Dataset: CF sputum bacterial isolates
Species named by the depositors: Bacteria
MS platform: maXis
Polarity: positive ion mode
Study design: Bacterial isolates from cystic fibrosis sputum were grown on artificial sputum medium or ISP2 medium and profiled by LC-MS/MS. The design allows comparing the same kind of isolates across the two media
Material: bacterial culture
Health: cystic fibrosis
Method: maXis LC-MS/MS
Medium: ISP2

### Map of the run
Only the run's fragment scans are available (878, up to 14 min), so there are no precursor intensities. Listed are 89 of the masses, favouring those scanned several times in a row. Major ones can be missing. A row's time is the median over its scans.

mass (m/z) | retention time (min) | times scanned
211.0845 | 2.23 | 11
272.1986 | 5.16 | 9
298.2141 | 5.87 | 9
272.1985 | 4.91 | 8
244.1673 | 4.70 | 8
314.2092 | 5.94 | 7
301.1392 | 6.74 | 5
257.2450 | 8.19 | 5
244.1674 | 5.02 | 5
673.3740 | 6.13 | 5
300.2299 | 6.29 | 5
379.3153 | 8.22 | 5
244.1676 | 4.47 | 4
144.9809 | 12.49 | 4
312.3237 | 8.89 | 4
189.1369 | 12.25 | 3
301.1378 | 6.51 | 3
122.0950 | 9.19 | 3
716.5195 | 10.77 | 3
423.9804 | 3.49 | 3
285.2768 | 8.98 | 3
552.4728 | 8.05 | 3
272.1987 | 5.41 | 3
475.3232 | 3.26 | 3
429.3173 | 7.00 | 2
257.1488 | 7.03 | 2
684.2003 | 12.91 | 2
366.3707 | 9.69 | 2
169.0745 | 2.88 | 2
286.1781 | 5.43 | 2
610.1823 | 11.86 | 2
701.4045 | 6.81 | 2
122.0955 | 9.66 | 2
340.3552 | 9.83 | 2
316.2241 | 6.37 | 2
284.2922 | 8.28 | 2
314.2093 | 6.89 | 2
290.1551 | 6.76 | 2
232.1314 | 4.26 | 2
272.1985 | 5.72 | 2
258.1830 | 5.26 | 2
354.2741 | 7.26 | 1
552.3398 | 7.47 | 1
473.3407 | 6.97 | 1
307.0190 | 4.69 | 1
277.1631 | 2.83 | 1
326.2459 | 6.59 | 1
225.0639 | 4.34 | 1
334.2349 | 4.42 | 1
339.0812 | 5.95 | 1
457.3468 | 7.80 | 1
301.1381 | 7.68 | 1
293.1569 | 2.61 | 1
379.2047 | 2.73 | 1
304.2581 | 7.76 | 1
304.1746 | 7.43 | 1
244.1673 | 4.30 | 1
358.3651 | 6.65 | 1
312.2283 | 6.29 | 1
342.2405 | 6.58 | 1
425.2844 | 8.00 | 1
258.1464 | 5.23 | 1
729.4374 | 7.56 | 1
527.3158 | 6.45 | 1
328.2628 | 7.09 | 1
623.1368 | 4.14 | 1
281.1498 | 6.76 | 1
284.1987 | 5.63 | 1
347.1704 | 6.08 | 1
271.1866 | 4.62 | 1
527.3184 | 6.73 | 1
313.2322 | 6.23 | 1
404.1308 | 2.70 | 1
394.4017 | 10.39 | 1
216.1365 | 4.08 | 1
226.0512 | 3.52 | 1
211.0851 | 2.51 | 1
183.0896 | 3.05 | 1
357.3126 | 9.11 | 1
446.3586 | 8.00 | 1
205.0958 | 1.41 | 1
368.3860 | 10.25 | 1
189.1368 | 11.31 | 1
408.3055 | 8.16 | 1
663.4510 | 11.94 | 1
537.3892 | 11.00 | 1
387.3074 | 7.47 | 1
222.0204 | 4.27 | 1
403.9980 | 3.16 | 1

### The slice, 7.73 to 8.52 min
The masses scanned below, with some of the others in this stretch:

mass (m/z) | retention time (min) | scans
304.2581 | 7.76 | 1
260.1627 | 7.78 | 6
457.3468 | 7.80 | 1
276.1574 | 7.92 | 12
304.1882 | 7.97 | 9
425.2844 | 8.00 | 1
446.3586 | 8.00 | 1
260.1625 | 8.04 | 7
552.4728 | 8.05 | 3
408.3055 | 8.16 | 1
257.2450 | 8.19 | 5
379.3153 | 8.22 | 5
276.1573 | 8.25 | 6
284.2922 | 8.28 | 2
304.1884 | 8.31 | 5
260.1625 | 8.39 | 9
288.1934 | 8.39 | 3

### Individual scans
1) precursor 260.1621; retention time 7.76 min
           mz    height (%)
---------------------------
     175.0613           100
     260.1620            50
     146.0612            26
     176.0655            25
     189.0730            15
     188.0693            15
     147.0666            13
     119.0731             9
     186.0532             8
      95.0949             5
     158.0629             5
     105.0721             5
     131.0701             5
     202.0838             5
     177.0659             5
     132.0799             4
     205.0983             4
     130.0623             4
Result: Best ion formula, uncertain: C16H22NO2+.

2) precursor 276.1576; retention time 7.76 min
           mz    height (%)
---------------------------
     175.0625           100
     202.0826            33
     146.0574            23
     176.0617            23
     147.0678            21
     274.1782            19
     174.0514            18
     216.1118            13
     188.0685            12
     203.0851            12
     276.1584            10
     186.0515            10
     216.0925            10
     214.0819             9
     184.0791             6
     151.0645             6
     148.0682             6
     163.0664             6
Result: Best ion formula, uncertain: C16H22NO3+. Confidence 0.57.
Peak assignments:
  276.1584 precursor
  176.0617 C14H8+•
  147.0678 C9H9NO+•
Ranked candidates for C16H21NO3 [M+H]+:
  3-hydroxy-2-(7-hydroxyheptyl)-1H-quinolin-4-one, OCCCCCCCc1nc2ccccc2c(O)c1O (in silico) (0.11)
  not listed (0.89)

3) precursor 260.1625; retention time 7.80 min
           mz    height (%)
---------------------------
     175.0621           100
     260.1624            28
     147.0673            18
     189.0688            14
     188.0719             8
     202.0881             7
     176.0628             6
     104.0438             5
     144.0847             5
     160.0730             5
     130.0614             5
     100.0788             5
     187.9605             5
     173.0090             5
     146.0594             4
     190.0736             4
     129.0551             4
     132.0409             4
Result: Tentatively 2-heptyl-3-hydroxy-4(1H)-Quinolone, CCCCCCCc1nc2ccccc2c(O)c1O or a related isomer (C16H21NO2, [M+H]+). Confidence 0.57.
Peak assignments:
  260.1624 precursor
  147.0673 C9H9NO+•
  146.0594 C9H8NO+
Ranked candidates for C16H21NO2 [M+H]+:
  2-heptyl-3-hydroxy-4(1H)-Quinolone, CCCCCCCc1nc2ccccc2c(O)c1O (0.39)
  not listed (0.61)

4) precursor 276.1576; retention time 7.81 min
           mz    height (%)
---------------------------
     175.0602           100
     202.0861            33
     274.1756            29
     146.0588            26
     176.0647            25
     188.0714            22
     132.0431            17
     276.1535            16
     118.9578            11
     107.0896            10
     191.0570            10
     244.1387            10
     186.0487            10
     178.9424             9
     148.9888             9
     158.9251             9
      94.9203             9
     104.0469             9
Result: Best ion formula, uncertain: C16H22NO3+. Much of the strong signal is not assigned to this ion.

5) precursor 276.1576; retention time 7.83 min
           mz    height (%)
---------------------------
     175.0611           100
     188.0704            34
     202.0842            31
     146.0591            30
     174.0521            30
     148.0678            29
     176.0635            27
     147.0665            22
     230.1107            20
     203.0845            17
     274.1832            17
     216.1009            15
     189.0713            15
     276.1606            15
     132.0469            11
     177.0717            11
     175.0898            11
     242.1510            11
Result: Best ion formula, uncertain: C16H22NO3+.

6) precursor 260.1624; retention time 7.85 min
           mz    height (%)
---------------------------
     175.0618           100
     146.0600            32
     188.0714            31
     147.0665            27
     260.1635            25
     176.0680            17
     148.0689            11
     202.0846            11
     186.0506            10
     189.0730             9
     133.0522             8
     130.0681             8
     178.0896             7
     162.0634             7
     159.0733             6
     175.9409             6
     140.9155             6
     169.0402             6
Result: Likely formula C16H21NO2 ([M+H]+, ion C16H22NO2+). Confidence 0.93. Class: Quinolines and derivatives.
Peak assignments:
  260.1635 precursor
  146.0600 C9H8NO+
Ranked candidates for C16H21NO2 [M+H]+:
  2-heptyl-3-hydroxy-4(1H)-Quinolone, CCCCCCCc1nc2ccccc2c(O)c1O (0.39)
  not listed (0.61)

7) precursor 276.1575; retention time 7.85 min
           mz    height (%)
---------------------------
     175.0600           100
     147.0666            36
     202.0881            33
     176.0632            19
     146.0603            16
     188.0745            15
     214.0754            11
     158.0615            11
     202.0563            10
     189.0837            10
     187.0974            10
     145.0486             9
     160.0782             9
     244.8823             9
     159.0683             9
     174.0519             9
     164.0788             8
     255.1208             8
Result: Best ion formula, uncertain: C16H22NO3+.

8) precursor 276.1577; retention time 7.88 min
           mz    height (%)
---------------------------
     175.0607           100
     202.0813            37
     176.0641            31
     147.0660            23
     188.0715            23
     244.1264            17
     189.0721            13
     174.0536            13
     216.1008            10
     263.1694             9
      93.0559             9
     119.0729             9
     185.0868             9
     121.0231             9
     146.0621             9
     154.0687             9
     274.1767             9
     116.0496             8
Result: Best ion formula, uncertain: C16H22NO3+. Much of the strong signal is not assigned to this ion.

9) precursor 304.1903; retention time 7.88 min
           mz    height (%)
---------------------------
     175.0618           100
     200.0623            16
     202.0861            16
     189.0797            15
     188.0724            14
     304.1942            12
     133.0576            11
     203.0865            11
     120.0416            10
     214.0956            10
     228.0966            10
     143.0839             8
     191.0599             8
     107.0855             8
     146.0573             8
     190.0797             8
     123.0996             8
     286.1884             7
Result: Best ion formula, uncertain: C18H26NO3+. Confidence 0.81.
Peak assignments:
  304.1942 precursor
  202.0861 C12H12NO2+
  107.0855 C8H11+

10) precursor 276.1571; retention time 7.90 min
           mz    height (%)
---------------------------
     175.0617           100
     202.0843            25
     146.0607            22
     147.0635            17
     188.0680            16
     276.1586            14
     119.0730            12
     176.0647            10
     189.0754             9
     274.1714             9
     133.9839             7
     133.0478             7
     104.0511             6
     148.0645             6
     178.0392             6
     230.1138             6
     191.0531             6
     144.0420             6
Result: Best ion formula, uncertain: C16H22NO3+.

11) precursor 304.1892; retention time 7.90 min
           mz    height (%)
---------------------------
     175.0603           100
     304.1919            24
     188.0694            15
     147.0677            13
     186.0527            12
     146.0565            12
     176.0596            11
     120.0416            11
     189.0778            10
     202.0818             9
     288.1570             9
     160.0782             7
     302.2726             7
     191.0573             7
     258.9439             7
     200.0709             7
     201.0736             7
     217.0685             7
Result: Best ion formula, uncertain: C18H26NO3+. Much of the strong signal is not assigned to this ion.

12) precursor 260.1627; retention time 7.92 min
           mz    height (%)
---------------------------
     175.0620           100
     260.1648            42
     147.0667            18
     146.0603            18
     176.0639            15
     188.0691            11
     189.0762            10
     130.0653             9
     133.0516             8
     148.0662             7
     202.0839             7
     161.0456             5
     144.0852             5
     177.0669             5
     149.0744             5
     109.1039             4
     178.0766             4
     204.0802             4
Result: Tentatively 2-heptyl-3-hydroxy-4(1H)-Quinolone, CCCCCCCc1nc2ccccc2c(O)c1O or a related isomer (C16H21NO2, [M+H]+). Confidence 0.57.
Peak assignments:
  260.1648 precursor
  146.0603 C9H8NO+
  130.0653 C9H8N+
Ranked candidates for C16H21NO2 [M+H]+:
  2-heptyl-3-hydroxy-4(1H)-Quinolone, CCCCCCCc1nc2ccccc2c(O)c1O (0.40)
  not listed (0.60)

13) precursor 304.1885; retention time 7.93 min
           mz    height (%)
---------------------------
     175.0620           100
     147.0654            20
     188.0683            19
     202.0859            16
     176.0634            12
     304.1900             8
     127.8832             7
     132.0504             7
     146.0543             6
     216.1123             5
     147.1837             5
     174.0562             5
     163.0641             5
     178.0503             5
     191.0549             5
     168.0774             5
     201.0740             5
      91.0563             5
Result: Best ion formula, uncertain: C18H26NO3+. Confidence 0.81.
Peak assignments:
  202.0859 C12H12NO2+
  178.0503 C9H8NO3+

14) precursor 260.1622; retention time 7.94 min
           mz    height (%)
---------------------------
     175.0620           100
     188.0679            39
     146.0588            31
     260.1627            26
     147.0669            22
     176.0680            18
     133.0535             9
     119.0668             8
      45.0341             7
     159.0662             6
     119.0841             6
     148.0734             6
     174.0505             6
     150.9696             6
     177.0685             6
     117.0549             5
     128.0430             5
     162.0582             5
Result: Likely formula C16H21NO2 ([M+H]+, ion C16H22NO2+). Confidence 0.94. Class: Quinolines and derivatives.
Peak assignments:
  260.1627 precursor
  147.0669 C9H9NO+•
  45.0341 C2H5O+
Ranked candidates for C16H21NO2 [M+H]+:
  2-heptyl-3-hydroxy-4(1H)-Quinolone, CCCCCCCc1nc2ccccc2c(O)c1O (0.40)
  not listed (0.60)

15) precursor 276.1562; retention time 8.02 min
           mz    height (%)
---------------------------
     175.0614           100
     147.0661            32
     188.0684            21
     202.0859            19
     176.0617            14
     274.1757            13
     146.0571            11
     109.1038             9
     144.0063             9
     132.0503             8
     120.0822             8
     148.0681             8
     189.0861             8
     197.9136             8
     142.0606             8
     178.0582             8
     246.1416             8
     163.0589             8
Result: Best ion formula, uncertain: C16H22NO3+. A better scan would help confirm this.

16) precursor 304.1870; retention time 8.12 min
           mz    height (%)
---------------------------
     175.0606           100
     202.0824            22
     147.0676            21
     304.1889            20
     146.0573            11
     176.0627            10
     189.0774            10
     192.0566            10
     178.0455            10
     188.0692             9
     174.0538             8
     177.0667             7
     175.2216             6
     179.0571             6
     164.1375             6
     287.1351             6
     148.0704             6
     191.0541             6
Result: Best ion formula, uncertain: C18H26NO3+. A better scan would help confirm this. Much of the strong signal is not assigned to this ion.

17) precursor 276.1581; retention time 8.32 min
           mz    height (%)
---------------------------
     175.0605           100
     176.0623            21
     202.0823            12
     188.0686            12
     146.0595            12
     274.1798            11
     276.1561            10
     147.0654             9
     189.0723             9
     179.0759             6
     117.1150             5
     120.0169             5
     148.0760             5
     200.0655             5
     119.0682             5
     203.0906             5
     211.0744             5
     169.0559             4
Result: Best ion formula, uncertain: C16H22NO3+. A better scan would help confirm this. Much of the strong signal is not assigned to this ion.

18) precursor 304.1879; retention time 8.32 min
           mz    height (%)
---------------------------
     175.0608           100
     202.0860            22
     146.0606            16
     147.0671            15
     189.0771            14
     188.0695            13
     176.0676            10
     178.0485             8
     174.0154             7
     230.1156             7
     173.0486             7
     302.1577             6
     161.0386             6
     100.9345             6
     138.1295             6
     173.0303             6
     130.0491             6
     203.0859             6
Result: Best ion formula, uncertain: C18H26NO3+.

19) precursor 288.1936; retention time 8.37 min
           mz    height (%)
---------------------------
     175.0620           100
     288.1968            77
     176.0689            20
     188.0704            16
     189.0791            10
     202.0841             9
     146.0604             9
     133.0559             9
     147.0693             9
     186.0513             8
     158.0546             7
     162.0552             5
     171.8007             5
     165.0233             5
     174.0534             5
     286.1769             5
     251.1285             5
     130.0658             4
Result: The ion is C18H26NO2+. Confidence 1.00. Class: Quinolines and derivatives.
Peak assignments:
  288.1968 precursor
  162.0552 C9H8NO2+
  146.0604 C9H8NO+
  130.0658 C9H8N+

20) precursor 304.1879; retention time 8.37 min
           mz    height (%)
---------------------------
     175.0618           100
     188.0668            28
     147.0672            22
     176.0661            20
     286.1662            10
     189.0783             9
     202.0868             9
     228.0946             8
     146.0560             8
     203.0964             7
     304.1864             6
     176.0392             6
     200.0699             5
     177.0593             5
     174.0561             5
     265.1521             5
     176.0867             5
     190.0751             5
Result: Best ion formula, uncertain: C18H26NO3+.

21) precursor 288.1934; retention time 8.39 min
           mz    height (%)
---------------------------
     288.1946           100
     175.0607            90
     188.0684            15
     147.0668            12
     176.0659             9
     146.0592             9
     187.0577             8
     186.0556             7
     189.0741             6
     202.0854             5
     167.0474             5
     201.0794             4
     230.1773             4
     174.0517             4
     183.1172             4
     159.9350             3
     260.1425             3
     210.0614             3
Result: Best ion formula, uncertain: C18H26NO2+.

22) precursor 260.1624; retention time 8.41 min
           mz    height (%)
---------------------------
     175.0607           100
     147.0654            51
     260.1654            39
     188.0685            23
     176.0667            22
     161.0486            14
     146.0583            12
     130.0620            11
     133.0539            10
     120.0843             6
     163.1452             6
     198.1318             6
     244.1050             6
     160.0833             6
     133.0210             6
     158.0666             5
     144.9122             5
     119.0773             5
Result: Best ion formula, uncertain: C16H22NO2+. Much of the strong signal is not assigned to this ion.

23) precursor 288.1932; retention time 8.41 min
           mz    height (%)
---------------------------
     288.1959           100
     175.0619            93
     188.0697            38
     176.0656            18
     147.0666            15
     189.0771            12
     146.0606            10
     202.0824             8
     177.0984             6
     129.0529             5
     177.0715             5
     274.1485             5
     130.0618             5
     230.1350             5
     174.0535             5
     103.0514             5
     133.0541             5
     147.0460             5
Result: Best ion formula, uncertain: C18H26NO2+. Confidence 0.70. Class: Quinolines and derivatives.
Peak assignments:
  288.1959 precursor
  146.0606 C9H8NO+

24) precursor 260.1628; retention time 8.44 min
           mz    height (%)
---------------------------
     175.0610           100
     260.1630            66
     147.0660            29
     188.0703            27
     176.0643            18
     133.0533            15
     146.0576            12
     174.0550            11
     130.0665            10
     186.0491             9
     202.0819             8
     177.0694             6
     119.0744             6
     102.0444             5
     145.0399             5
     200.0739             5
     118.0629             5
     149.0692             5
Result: Best ion formula, uncertain: C16H22NO2+. Much of the strong signal is not assigned to this ion.

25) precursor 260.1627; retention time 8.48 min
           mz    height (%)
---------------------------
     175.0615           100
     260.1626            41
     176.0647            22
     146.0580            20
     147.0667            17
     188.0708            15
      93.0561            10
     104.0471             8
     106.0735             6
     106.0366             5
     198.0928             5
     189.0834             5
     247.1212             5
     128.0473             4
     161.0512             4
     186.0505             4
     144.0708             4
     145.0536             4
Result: Best ion formula, uncertain: C16H22NO2+.

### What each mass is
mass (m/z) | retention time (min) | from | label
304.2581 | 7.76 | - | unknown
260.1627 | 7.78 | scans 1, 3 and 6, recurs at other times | tentatively 2-heptyl-3-hydroxy-4(1H)-Quinolone or an isomer, C16H21NO2 [M+H]+ (perhaps background, or a peak's tail)
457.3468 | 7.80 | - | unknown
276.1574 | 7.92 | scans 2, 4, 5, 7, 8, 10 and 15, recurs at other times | tentatively C16H22NO3+ (perhaps background, or a peak's tail)
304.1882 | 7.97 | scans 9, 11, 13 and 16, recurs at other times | tentatively C18H26NO3+ (perhaps background, or a peak's tail)
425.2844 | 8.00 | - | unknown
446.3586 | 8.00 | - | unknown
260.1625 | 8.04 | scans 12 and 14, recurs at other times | tentatively 2-heptyl-3-hydroxy-4(1H)-Quinolone or an isomer, C16H21NO2 [M+H]+ (perhaps background, or a peak's tail)
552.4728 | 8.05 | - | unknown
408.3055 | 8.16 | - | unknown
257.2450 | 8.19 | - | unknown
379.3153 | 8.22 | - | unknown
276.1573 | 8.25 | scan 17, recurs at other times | tentatively C16H22NO3+ (the spectrum may be mixed) (perhaps background, or a peak's tail)
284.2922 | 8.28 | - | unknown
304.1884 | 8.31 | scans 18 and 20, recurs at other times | tentatively C18H26NO3+ (perhaps background, or a peak's tail)
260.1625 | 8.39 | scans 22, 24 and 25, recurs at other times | tentatively C16H22NO2+ (the spectrum may be mixed) (perhaps background, or a peak's tail)
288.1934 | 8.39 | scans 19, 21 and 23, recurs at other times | C18H26NO2+ (perhaps background, or a peak's tail)